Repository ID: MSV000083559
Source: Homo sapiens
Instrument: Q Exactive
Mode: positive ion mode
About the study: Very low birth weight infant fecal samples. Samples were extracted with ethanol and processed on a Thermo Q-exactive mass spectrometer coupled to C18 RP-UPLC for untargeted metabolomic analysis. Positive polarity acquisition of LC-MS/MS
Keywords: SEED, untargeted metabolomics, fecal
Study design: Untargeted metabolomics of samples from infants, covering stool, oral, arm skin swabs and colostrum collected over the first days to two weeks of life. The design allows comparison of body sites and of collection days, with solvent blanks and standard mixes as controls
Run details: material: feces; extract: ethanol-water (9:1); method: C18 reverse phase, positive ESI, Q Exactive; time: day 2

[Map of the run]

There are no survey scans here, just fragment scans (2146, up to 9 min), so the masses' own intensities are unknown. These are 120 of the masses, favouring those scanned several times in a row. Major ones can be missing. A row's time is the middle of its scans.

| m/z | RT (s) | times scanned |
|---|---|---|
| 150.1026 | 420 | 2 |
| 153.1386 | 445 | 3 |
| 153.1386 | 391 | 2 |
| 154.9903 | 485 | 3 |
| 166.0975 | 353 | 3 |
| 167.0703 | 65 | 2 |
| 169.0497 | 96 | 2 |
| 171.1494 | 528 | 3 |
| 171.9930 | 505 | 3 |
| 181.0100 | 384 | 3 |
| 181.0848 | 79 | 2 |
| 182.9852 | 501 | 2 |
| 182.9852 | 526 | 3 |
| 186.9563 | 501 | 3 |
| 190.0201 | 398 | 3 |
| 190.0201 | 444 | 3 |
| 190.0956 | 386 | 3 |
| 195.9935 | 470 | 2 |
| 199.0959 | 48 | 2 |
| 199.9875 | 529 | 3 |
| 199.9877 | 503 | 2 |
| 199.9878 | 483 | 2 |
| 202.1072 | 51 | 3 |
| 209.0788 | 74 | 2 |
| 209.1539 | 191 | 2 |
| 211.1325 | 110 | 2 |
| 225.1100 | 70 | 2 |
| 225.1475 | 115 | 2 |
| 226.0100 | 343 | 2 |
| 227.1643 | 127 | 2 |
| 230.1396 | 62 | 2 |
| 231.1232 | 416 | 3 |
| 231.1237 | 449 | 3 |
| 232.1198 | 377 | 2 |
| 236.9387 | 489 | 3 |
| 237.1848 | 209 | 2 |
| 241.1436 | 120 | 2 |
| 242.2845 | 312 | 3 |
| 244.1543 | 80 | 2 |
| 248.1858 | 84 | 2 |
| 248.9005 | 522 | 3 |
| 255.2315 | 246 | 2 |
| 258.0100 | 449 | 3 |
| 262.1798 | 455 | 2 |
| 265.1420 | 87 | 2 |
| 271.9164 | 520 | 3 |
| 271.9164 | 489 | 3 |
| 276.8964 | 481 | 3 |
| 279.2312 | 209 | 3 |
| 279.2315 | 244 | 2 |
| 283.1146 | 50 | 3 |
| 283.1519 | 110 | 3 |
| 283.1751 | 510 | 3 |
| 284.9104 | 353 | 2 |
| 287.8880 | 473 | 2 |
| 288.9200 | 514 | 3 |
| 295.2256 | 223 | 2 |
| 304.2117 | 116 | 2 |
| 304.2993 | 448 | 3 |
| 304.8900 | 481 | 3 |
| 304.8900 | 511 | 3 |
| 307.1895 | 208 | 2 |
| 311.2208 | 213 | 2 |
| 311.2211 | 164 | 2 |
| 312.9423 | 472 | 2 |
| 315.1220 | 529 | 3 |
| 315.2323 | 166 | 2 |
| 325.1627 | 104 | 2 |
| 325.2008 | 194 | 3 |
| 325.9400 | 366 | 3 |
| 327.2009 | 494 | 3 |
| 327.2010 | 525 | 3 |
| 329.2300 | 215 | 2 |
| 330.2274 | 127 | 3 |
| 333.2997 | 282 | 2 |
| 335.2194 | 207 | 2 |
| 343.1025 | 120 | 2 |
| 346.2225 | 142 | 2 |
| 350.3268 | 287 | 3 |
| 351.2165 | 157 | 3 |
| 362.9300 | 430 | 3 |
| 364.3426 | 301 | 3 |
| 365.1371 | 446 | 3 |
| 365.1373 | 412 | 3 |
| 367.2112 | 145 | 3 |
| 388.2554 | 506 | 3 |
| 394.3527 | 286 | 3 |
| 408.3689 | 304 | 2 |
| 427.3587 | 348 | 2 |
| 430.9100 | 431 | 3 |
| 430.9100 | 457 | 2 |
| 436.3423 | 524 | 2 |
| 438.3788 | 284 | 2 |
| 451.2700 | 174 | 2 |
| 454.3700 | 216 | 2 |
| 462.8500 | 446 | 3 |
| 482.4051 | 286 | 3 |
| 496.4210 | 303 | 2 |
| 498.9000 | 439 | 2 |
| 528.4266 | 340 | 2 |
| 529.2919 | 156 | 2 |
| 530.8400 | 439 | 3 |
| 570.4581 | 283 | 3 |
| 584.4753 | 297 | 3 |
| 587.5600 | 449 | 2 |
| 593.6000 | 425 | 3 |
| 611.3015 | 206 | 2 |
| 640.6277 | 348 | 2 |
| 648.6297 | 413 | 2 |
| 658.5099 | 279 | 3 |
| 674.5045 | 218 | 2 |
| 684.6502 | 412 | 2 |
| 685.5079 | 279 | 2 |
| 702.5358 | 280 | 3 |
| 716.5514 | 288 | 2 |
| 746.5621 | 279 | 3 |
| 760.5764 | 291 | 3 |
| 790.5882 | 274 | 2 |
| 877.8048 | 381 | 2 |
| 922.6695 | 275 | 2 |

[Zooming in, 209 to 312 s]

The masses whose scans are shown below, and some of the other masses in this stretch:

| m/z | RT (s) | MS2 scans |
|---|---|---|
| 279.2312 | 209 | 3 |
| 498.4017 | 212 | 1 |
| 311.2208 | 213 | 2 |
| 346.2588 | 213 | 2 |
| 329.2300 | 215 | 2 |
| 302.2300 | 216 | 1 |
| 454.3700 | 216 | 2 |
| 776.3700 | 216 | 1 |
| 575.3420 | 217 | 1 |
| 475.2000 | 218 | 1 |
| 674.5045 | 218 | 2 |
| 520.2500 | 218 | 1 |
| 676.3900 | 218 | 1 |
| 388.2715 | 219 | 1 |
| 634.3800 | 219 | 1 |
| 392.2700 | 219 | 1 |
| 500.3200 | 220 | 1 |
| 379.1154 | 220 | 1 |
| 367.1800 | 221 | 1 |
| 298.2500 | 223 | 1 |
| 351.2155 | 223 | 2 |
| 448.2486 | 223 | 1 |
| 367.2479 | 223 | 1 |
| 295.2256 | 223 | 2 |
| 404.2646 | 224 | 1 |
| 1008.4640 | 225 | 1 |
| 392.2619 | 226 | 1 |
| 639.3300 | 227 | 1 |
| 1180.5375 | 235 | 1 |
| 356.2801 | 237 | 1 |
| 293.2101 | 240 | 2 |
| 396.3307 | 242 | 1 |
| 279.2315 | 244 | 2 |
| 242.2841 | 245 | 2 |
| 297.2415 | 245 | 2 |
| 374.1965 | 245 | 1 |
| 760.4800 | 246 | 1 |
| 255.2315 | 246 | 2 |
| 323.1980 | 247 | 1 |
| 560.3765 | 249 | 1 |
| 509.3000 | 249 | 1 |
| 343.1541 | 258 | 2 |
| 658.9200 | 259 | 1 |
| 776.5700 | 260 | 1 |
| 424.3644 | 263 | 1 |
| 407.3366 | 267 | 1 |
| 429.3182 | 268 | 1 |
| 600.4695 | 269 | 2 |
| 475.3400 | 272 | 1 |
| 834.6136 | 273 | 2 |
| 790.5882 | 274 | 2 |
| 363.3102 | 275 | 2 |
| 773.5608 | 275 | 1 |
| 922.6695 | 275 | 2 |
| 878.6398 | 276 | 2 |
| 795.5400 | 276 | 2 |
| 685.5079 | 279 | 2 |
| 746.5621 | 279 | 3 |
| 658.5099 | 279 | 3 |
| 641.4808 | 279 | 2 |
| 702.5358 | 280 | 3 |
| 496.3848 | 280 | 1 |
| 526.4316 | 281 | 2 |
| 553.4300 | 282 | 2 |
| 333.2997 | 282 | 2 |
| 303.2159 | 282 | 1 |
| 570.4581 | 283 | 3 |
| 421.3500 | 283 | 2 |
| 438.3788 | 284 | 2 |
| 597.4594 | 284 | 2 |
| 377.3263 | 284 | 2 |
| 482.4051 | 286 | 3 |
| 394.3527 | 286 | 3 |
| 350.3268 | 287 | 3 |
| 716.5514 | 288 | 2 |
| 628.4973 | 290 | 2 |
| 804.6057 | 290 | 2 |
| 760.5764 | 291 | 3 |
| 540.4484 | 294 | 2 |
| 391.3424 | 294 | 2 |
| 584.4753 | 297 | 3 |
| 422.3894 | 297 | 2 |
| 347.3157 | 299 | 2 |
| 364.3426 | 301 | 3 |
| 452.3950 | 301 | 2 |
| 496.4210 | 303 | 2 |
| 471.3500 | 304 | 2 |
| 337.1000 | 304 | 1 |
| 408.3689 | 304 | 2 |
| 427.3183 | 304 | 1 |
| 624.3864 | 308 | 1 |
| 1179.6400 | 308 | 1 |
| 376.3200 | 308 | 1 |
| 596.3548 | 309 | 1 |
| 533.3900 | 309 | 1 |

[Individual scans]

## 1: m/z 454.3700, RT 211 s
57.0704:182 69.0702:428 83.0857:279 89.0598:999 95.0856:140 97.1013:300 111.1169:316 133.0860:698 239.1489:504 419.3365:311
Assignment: Small ions: 111.1169 C8H15+, 97.1013 C7H13+, 95.0856 C7H11+, 89.0598 C4H9O2+, 83.0857 C6H11+, 69.0702 C5H9+, 57.0704 C4H9+. Often a marker: 89.0598 (polyethylene glycol unit); isomers are possible.

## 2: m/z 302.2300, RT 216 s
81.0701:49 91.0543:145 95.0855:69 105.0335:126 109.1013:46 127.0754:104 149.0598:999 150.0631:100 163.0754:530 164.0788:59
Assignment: Small ions: 95.0855 C7H11+, 91.0543 C7H7+.

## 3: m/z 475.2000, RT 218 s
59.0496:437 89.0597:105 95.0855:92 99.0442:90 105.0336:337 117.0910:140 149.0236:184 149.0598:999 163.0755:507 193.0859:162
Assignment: [M+H]+ of C25H30O9; a weak lead is O=C(OCCOCCOCCOCCOCCOC(=O)c1ccccc1)C(=O)c1ccccc1 or something close to it.
Possible structures for C25H30O9 [M+H]+ (probability):
  O=C(OCCOCCOCCOCCOCCOC(=O)c1ccccc1)C(=O)c1ccccc1, p=16%
  none of these, p=84%
Peaks:
  193.0859: C11H13O3+
  163.0755: C10H11O2+
  149.0598: C9H9O2+
  149.0236: C8H5O3+
  117.0910: C6H13O2+
  105.0336: C7H5O+
  99.0442: C5H7O2+
  95.0855: C7H11+
  89.0597: C4H9O2+
  59.0496: C3H7O+

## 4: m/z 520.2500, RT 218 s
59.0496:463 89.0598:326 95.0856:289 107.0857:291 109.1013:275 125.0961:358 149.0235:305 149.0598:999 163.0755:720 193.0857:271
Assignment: Tentative composition C27H38NO9+.
Peaks:
  193.0857: C11H13O3+
  163.0755: C10H11O2+
  149.0598: C9H9O2+
  149.0235: C8H5O3+
  125.0961: C8H13O+
  109.1013: C8H13+
  107.0857: C8H11+
  95.0856: C7H11+
  89.0598: C4H9O2+
  59.0496: C3H7O+

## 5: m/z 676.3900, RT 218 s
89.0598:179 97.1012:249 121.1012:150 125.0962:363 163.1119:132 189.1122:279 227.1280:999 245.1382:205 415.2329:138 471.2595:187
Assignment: Small ions: 121.1012 C9H13+, 97.1012 C7H13+, 89.0598 C4H9O2+. Often a marker: 89.0598 (polyethylene glycol unit); isomers are possible. Tentative formulas, best first: C33H58NO13+, score 0.32.

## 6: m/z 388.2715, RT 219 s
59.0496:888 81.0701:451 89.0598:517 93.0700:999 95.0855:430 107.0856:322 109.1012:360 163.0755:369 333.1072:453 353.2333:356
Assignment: Likely formula C20H34O6 ([M+NH4]+, ion C20H38NO6+). A better scan would help confirm this.
Peaks:
  353.2333: C20H33O5+ loss of H2O + NH3
  163.0755: C10H11O2+
  109.1012: C8H13+
  107.0856: C8H11+
  95.0855: C7H11+
  93.0700: C7H9+
  89.0598: C4H9O2+
  81.0701: C6H9+
  59.0496: C3H7O+

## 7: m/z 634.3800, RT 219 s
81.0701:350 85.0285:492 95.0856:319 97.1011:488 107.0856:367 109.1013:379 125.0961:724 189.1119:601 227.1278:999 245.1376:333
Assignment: Tentative composition C31H56NO12+.
Peaks:
  245.1376: C12H21O5+
  227.1278: C12H19O4+
  189.1119: C9H17O4+
  125.0961: C8H13O+
  109.1013: C8H13+
  107.0856: C8H11+
  97.1011: C7H13+
  95.0856: C7H11+
  85.0285: C4H5O2+
  81.0701: C6H9+

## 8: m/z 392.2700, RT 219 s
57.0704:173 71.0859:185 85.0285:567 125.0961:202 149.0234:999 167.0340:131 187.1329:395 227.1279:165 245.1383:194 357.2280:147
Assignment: Small ions: 85.0285 C4H5O2+, 71.0859 C5H11+, 57.0704 C4H9+.

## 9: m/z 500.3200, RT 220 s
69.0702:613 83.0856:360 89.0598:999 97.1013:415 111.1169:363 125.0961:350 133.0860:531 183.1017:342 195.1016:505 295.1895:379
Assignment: Likely formula C26H42O8 ([M+NH4]+, ion C26H46NO8+). A better scan would help confirm this.
Peaks:
  295.1895: C17H27O4+
  195.1016: C11H15O3+
  183.1017: C10H15O3+
  133.0860: C6H13O3+
  125.0961: C8H13O+
  111.1169: C8H15+
  97.1013: C7H13+
  89.0598: C4H9O2+
  83.0856: C6H11+
  69.0702: C5H9+

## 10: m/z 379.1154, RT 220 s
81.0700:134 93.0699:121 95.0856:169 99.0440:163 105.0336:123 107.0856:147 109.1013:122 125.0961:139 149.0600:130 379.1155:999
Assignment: Likely formula C20H20O6 ([M+Na]+, ion C20H20NaO6+).
Possible structures for C20H20O6 [M+Na]+ (probability):
  Pluviatilol, COc1cc(C2OCC3C(c4ccc5c(c4)OCO5)OCC23)ccc1O, p=15%
  none of these, p=85%
Peaks:
  379.1155: C20H20NaO6+ precursor
  149.0600: C9H9O2+
  125.0961: C8H13O+
  109.1013: C8H13+
  107.0856: C8H11+
  105.0336: C7H5O+
  99.0440: C5H7O2+
  95.0856: C7H11+
  93.0699: C7H9+
  81.0700: C6H9+

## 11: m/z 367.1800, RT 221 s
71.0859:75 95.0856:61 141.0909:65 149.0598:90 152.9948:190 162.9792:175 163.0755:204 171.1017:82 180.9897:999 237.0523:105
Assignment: Small ions: 95.0856 C7H11+, 71.0859 C5H11+.

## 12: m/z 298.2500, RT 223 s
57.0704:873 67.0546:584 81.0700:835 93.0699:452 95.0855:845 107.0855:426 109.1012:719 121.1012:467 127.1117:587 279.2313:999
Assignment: Small ions: 121.1012 C9H13+, 109.1012 C8H13+, 107.0855 C8H11+, 95.0855 C7H11+, 93.0699 C7H9+, 81.0700 C6H9+, 67.0546 C5H7+, 57.0704 C4H9+. Tentative formulas, best first: C16H32N3O2+, score 0.10.

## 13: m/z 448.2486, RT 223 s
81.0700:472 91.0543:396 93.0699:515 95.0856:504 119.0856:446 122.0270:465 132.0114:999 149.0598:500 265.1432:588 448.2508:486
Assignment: Small ions: 119.0856 C9H11+, 95.0856 C7H11+, 93.0699 C7H9+, 91.0543 C7H7+, 81.0700 C6H9+. Often a marker: 91.0543 (benzyl or tropylium); isomers are possible. Tentative formulas, best first: C20H38N3O6S+, score 0.30.

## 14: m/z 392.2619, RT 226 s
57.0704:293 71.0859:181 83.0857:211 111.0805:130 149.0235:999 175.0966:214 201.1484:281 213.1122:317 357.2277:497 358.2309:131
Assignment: Tentative composition C19H38NO7+.
Peaks:
  357.2277: C19H33O6+ loss of H2O + NH3
  213.1122: C11H17O4+
  201.1484: C11H21O3+
  175.0966: C8H15O4+
  149.0235: C8H5O3+
  111.0805: C7H11O+
  83.0857: C6H11+
  71.0859: C5H11+
  57.0704: C4H9+

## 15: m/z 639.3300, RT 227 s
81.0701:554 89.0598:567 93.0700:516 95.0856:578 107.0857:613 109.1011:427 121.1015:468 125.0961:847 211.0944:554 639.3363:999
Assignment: Small ions: 121.1015 C9H13+, 109.1011 C8H13+, 107.0857 C8H11+, 95.0856 C7H11+, 93.0700 C7H9+, 89.0598 C4H9O2+, 81.0701 C6H9+. Often a marker: 89.0598 (polyethylene glycol unit); isomers are possible.

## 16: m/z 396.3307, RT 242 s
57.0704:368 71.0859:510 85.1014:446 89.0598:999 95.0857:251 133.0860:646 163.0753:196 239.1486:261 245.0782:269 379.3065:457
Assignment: [M+NH4]+ of C20H42O6; a weak lead is 2-[2-[2-[2-(2-decoxyethoxy)ethoxy]ethoxy]ethoxy]ethanol, CCCCCCCCCCOCCOCCOCCOCCOCCO or something close to it.
Possible structures for C20H42O6 [M+NH4]+ (probability):
  2-[2-[2-[2-(2-decoxyethoxy)ethoxy]ethoxy]ethoxy]ethanol, CCCCCCCCCCOCCOCCOCCOCCOCCO, p=42%
  CCCCCCC(C)CCOCCOCCOCCOCCOCCO, p=3%
  none of these, p=55%
Peaks:
  379.3065: C20H43O6+ loss of NH3
  239.1486: C10H23O6+
  133.0860: C6H13O3+
  95.0857: C7H11+
  89.0598: C4H9O2+
  85.1014: C6H13+
  71.0859: C5H11+
  57.0704: C4H9+

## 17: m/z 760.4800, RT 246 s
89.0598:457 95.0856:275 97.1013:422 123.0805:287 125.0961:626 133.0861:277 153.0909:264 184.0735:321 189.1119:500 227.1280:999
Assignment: Small ions: 97.1013 C7H13+, 95.0856 C7H11+, 89.0598 C4H9O2+. Often a marker: 89.0598 (polyethylene glycol unit); isomers are possible.

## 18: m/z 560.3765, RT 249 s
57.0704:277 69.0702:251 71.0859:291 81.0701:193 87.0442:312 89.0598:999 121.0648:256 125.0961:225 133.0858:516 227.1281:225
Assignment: Tentative composition C29H54NO9+. A better scan would help confirm this.
Peaks:
  227.1281: C12H19O4+
  133.0858: C6H13O3+
  125.0961: C8H13O+
  121.0648: C8H9O+
  89.0598: C4H9O2+
  87.0442: C4H7O2+
  81.0701: C6H9+
  71.0859: C5H11+
  69.0702: C5H9+
  57.0704: C4H9+

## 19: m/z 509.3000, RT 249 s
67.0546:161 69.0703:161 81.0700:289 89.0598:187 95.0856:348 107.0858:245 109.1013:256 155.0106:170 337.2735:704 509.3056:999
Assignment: Small ions: 109.1013 C8H13+, 107.0858 C8H11+, 95.0856 C7H11+, 89.0598 C4H9O2+, 81.0700 C6H9+, 69.0703 C5H9+, 67.0546 C5H7+. Often a marker: 89.0598 (polyethylene glycol unit); isomers are possible.

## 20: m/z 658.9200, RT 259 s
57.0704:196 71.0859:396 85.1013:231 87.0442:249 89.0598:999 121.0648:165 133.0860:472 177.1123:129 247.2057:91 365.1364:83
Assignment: Small ions: 89.0598 C4H9O2+, 87.0442 C4H7O2+, 85.1013 C6H13+, 71.0859 C5H11+, 57.0704 C4H9+. Often a marker: 89.0598 (polyethylene glycol unit); isomers are possible.

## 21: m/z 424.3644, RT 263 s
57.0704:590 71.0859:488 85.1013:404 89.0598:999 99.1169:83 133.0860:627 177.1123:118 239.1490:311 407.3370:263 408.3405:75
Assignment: [M+NH4]+ of C22H46O6; a weak lead is Laureth-5, CCCCCCCCCCCCOCCOCCOCCOCCOCCO or something close to it.
Peaks:
  407.3370: C22H47O6+ loss of NH3
  239.1490: C10H23O6+
  99.1169: C7H15+
  85.1013: C6H13+
  71.0859: C5H11+
  57.0704: C4H9+

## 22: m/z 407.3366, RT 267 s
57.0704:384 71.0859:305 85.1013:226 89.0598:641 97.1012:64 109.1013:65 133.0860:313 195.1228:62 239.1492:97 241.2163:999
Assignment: Elutes with scan 21, and the two masses fit one molecule, C22H46O6, as [M+NH4]+ there and [M+H]+ here. So this ion is probably C22H47O6+.
Peaks:
  239.1492: C10H23O6+
  195.1228: C8H19O5+
  109.1013: C8H13+
  97.1012: C7H13+
  85.1013: C6H13+
  71.0859: C5H11+
  57.0704: C4H9+

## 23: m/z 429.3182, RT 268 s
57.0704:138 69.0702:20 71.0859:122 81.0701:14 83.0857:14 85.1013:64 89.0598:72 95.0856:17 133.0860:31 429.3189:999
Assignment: Elutes with scan 21, and the two masses fit one molecule, C22H46O6, as [M+NH4]+ there and [M+Na]+ here. [M+Na]+ of C22H46O6; a weak lead is Laureth-5, CCCCCCCCCCCCOCCOCCOCCOCCOCCO or something close to it. Another ion of the same compound would help confirm this.
Peaks:
  429.3189: C22H46NaO6+ precursor
  95.0856: C7H11+
  85.1013: C6H13+
  83.0857: C6H11+
  81.0701: C6H9+
  71.0859: C5H11+
  69.0702: C5H9+
  57.0704: C4H9+

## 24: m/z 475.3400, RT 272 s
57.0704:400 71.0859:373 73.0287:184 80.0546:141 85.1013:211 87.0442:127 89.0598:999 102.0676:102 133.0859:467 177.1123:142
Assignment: Tentative composition C27H48NaO5+. This spectrum alone may not be enough to confirm it.
Peaks:
  87.0442: C4H7O2+
  85.1013: C6H13+
  73.0287: C3H5O2+
  71.0859: C5H11+
  57.0704: C4H9+

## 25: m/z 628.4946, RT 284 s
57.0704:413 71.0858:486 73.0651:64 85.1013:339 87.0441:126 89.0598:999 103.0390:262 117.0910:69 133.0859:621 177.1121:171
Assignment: Small ions: 103.0390 C4H7O3+, 89.0598 C4H9O2+, 87.0441 C4H7O2+, 85.1013 C6H13+, 73.0651 C4H9O+, 71.0858 C5H11+, 57.0704 C4H9+. Often a marker: 89.0598 (polyethylene glycol unit); isomers are possible.

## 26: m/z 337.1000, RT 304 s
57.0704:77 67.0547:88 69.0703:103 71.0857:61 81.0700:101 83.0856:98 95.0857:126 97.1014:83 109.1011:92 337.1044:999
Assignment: Small ions: 109.1011 C8H13+, 97.1014 C7H13+, 95.0857 C7H11+, 83.0856 C6H11+, 81.0700 C6H9+, 71.0857 C5H11+, 69.0703 C5H9+, 67.0547 C5H7+, 57.0704 C4H9+.

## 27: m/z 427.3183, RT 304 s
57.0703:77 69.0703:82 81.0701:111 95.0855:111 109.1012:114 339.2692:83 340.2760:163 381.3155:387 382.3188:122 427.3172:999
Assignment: Small ions: 109.1012 C8H13+, 95.0855 C7H11+, 81.0701 C6H9+, 69.0703 C5H9+, 57.0703 C4H9+.

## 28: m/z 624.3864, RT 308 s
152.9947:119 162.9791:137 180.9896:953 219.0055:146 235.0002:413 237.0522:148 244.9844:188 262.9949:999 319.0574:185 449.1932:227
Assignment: Tentative composition C30H59NO10P+.
Peaks:
  319.0574: C12H16O8P+
  262.9949: C8H8O8P+
  244.9844: C8H6O7P+
  237.0522: C8H14O6P+
  235.0002: C7H8O7P+
  219.0055: C7H8O6P+
  180.9896: C4H6O6P+
  162.9791: C4H4O5P+
  152.9947: C3H6O5P+

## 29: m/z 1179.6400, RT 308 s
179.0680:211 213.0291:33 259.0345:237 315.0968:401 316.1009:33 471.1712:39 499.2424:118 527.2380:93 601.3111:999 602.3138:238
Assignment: Tentative composition C56H102NaO20P2+. Another ion of the same compound would help confirm this. Much of the strong signal is not assigned to this ion.

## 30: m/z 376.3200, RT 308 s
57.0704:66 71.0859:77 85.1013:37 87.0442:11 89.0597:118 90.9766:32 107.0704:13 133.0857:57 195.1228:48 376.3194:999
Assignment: Tentative composition C24H42NO2+. A better scan would help confirm this.
Peaks:
  376.3194: C24H42NO2+ precursor
  87.0442: C4H7O2+
  85.1013: C6H13+
  71.0859: C5H11+
  57.0704: C4H9+

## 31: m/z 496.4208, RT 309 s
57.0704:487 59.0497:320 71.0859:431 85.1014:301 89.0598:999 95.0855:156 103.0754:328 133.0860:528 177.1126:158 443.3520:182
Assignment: [M+NH4]+ of C26H54O7; a weak lead is 3,6,9,12,15,18-Hexaoxadotriacontan-1-ol, CCCCCCCCCCCCCCOCCOCCOCCOCCOCCOCCO or something close to it. Likely class: Organooxygen compounds.
Peaks:
  103.0754: C5H11O2+
  95.0855: C7H11+
  85.1014: C6H13+
  71.0859: C5H11+
  59.0497: C3H7O+
  57.0704: C4H9+

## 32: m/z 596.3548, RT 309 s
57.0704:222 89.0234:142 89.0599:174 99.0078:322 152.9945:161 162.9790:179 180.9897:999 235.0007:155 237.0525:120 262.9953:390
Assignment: Likely formula C28H51O10P ([M+NH4]+, ion C28H55NO10P+). A better scan would help confirm this.
Possible structures for C28H51O10P [M+NH4]+ (probability):
  CCCCOC(=O)CC(C(=O)OCCCC)P(=O)(OCCCC)C(CC(=O)OCCCC)C(=O)OCCCC (in silico), p=12%
  none of these, p=88%
Peaks:
  262.9953: C8H8O8P+
  237.0525: C8H14O6P+
  235.0007: C7H8O7P+
  180.9897: C4H6O6P+
  162.9790: C4H4O5P+
  152.9945: C3H6O5P+
  99.0078: C4H3O3+
  89.0599: C4H9O2+
  89.0234: C3H5O3+
  57.0704: C4H9+

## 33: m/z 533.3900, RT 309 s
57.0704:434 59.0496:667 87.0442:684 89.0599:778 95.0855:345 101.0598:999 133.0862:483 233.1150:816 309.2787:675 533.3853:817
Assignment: Small ions: 133.0862 C6H13O3+, 95.0855 C7H11+, 89.0599 C4H9O2+, 87.0442 C4H7O2+, 59.0496 C3H7O+, 57.0704 C4H9+. Often a marker: 133.0862 (polyethylene glycol unit), 89.0599 (polyethylene glycol unit); isomers are possible.

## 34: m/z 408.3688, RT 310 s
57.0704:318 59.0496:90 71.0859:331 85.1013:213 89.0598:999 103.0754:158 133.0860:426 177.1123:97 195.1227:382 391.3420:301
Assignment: [M+NH4]+ of C22H46O5; a weak lead is 2-[2-[2-(2-tetradecoxyethoxy)ethoxy]ethoxy]ethanol, CCCCCCCCCCCCCCOCCOCCOCCOCCO or something close to it.
Peaks:
  391.3420: C22H47O5+ loss of NH3
  195.1227: C8H19O5+
  103.0754: C5H11O2+
  85.1013: C6H13+
  71.0859: C5H11+
  59.0496: C3H7O+
  57.0704: C4H9+

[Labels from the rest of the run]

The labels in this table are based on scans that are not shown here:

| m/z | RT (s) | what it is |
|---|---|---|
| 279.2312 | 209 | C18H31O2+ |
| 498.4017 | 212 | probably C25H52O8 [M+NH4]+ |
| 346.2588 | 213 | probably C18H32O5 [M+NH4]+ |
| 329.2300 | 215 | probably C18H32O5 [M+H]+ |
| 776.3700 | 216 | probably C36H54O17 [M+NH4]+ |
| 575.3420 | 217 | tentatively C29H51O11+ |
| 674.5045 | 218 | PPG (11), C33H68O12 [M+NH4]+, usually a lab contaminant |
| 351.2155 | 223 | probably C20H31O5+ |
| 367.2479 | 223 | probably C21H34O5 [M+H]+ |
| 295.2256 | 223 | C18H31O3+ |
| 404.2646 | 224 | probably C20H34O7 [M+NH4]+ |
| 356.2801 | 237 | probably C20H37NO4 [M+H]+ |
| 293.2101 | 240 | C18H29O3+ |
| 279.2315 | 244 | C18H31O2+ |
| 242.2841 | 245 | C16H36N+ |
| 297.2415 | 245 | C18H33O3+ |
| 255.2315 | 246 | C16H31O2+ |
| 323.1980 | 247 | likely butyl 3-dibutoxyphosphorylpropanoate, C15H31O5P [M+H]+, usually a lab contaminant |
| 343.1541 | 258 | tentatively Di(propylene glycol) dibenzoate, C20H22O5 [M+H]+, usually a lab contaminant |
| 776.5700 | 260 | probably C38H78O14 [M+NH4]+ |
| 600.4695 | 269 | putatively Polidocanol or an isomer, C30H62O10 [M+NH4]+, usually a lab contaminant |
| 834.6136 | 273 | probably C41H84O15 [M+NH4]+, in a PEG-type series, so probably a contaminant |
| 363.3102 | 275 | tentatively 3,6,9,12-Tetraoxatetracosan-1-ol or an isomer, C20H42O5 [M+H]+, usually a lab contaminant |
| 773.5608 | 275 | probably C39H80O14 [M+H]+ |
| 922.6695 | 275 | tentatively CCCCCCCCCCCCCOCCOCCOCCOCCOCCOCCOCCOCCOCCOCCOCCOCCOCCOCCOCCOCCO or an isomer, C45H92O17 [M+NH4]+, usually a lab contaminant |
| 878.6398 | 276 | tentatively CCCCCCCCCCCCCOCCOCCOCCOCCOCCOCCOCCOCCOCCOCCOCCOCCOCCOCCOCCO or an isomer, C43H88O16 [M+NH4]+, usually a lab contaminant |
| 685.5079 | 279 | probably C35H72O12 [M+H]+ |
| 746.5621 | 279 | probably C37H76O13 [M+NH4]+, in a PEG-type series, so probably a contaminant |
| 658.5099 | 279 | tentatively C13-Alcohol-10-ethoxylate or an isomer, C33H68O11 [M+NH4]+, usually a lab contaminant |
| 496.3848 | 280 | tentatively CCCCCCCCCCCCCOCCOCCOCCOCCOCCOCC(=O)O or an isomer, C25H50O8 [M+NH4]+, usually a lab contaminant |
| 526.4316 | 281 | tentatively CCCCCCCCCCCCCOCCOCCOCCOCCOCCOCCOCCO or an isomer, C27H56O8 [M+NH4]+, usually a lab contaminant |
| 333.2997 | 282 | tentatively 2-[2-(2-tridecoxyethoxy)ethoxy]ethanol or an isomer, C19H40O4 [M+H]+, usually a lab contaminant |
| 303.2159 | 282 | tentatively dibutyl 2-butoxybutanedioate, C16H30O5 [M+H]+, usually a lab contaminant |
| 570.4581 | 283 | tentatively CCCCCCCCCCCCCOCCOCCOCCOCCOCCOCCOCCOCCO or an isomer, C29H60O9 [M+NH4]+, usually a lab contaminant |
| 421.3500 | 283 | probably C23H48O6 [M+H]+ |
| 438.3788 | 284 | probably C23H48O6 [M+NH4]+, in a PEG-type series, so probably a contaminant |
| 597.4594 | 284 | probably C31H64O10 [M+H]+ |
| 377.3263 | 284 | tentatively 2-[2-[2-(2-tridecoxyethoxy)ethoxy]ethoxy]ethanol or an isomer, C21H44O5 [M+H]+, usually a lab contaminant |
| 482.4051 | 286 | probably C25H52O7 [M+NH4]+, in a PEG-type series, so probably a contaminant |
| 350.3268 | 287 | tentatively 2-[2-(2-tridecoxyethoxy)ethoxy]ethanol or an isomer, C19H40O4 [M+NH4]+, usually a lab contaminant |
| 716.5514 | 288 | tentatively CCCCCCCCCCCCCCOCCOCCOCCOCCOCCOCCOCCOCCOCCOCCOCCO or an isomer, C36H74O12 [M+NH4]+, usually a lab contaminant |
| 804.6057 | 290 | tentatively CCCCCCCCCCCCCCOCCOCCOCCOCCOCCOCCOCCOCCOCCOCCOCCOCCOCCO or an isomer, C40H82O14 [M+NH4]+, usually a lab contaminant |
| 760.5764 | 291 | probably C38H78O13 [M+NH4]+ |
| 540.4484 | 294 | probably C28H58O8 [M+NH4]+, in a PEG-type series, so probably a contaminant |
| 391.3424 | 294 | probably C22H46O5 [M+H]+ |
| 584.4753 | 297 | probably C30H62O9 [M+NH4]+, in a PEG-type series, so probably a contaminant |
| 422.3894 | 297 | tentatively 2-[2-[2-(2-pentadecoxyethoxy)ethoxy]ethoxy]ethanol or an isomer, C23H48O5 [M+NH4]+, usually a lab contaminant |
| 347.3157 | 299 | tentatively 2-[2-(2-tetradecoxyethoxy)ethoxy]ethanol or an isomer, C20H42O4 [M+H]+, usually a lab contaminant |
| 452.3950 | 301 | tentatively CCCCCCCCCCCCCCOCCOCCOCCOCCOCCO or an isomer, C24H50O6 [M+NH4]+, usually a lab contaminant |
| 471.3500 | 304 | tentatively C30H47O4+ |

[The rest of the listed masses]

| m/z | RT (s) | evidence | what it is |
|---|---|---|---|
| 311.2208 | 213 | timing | probably [M+H-H2O]+ of the molecule that gives 346.2588 (C18H32O5) |
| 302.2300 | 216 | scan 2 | unassigned |
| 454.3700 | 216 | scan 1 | unassigned |
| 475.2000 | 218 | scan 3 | tentatively O=C(OCCOCCOCCOCCOCCOC(=O)c1ccccc1)C(=O)c1ccccc1 or an isomer, C25H30O9 [M+H]+, usually a lab contaminant |
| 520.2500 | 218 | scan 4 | tentatively C27H38NO9+ |
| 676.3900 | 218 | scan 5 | unassigned |
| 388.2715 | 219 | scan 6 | probably C20H34O6 [M+NH4]+ |
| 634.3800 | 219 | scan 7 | tentatively C31H56NO12+ |
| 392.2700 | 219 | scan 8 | unassigned |
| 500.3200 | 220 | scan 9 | probably C26H42O8 [M+NH4]+ |
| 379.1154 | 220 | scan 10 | probably C20H20O6 [M+Na]+ |
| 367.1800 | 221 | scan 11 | unassigned |
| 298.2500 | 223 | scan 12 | unassigned |
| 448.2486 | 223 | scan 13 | unassigned |
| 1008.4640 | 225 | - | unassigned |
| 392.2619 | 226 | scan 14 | tentatively C19H38NO7+ |
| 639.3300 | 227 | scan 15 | unassigned |
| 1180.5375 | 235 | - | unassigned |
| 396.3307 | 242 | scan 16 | tentatively 2-[2-[2-[2-(2-decoxyethoxy)ethoxy]ethoxy]ethoxy]ethanol or an isomer, C20H42O6 [M+NH4]+, usually a lab contaminant |
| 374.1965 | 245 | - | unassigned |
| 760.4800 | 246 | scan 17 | unassigned |
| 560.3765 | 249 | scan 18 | tentatively C29H54NO9+ |
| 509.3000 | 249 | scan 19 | unassigned |
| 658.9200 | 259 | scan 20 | unassigned |
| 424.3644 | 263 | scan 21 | tentatively Laureth-5 or an isomer, C22H46O6 [M+NH4]+, usually a lab contaminant |
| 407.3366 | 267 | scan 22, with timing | probably [M+H]+ of the molecule that gives 424.3644 (tentatively Laureth-5 or an isomer), usually a lab contaminant |
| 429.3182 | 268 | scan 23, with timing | probably [M+Na]+ of the molecule that gives 424.3644 (tentatively Laureth-5 or an isomer), usually a lab contaminant |
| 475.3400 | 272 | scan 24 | tentatively C27H48NaO5+ |
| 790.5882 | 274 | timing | probably [M+NH4]+ of the molecule that gives 773.5608 (C39H80O14) |
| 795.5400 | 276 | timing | probably [M+Na]+ of the molecule that gives 773.5608 (C39H80O14) |
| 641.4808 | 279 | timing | probably [M+H]+ of the molecule that gives 658.5099 (tentatively C13-Alcohol-10-ethoxylate or an isomer), usually a lab contaminant |
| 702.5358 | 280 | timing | probably [M+NH4]+ of the molecule that gives 685.5079 (C35H72O12) |
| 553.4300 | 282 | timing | probably [M+H]+ of the molecule that gives 570.4581 (tentatively CCCCCCCCCCCCCOCCOCCOCCOCCOCCOCCOCCOCCO or an isomer), usually a lab contaminant |
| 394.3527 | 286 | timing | probably [M+NH4]+ of the molecule that gives 377.3263 (C21H44O5), usually a lab contaminant |
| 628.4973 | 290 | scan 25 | unassigned |
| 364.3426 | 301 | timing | probably [M+NH4]+ of the molecule that gives 347.3157 (tentatively 2-[2-(2-tetradecoxyethoxy)ethoxy]ethanol or an isomer), usually a lab contaminant |
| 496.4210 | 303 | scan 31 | tentatively 3,6,9,12,15,18-Hexaoxadotriacontan-1-ol or an isomer, C26H54O7 [M+NH4]+, usually a lab contaminant |
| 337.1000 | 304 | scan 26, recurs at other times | unassigned (perhaps background, or a peak's tail) |
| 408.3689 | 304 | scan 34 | tentatively 2-[2-[2-(2-tetradecoxyethoxy)ethoxy]ethoxy]ethanol or an isomer, C22H46O5 [M+NH4]+, usually a lab contaminant |
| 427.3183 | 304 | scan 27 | unassigned |
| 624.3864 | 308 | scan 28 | tentatively C30H59NO10P+ |
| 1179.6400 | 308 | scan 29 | tentatively C56H102NaO20P2+ (the spectrum may be mixed) |
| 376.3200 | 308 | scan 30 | tentatively C24H42NO2+ |
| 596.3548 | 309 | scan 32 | probably C28H51O10P [M+NH4]+ |
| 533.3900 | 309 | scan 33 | unassigned |

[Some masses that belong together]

- At 213 s, 2 masses probably come from one molecule, C18H32O5: 346.2588 [M+NH4]+ and 311.2208 [M+H-H2O]+.
- At 263 s, 3 masses probably come from one molecule, tentatively Laureth-5 or an isomer (C22H46O6), usually a lab contaminant: 424.3644 [M+NH4]+, 407.3366 [M+H]+ and 429.3182 [M+Na]+.
- At 275 s, 3 masses probably come from one molecule, C39H80O14: 773.5608 [M+H]+, 795.5400 [M+Na]+ and 790.5882 [M+NH4]+.
- At 279 s, 2 masses probably come from one molecule, C35H72O12: 685.5079 [M+H]+ and 702.5358 [M+NH4]+.
- At 279 s, 2 masses probably come from one molecule, tentatively C13-Alcohol-10-ethoxylate or an isomer (C33H68O11), usually a lab contaminant: 658.5099 [M+NH4]+ and 641.4808 [M+H]+.
- At 283 s, 2 masses probably come from one molecule, tentatively CCCCCCCCCCCCCOCCOCCOCCOCCOCCOCCOCCOCCO or an isomer (C29H60O9), usually a lab contaminant: 570.4581 [M+NH4]+ and 553.4300 [M+H]+.
- At 284 s, 2 masses probably come from one molecule, tentatively 2-[2-[2-(2-tridecoxyethoxy)ethoxy]ethoxy]ethanol or an isomer (C21H44O5), usually a lab contaminant: 377.3263 [M+H]+ and 394.3527 [M+NH4]+.
- At 299 s, 2 masses probably come from one molecule, tentatively 2-[2-(2-tetradecoxyethoxy)ethoxy]ethanol or an isomer (C20H42O4), usually a lab contaminant: 347.3157 [M+H]+ and 364.3426 [M+NH4]+.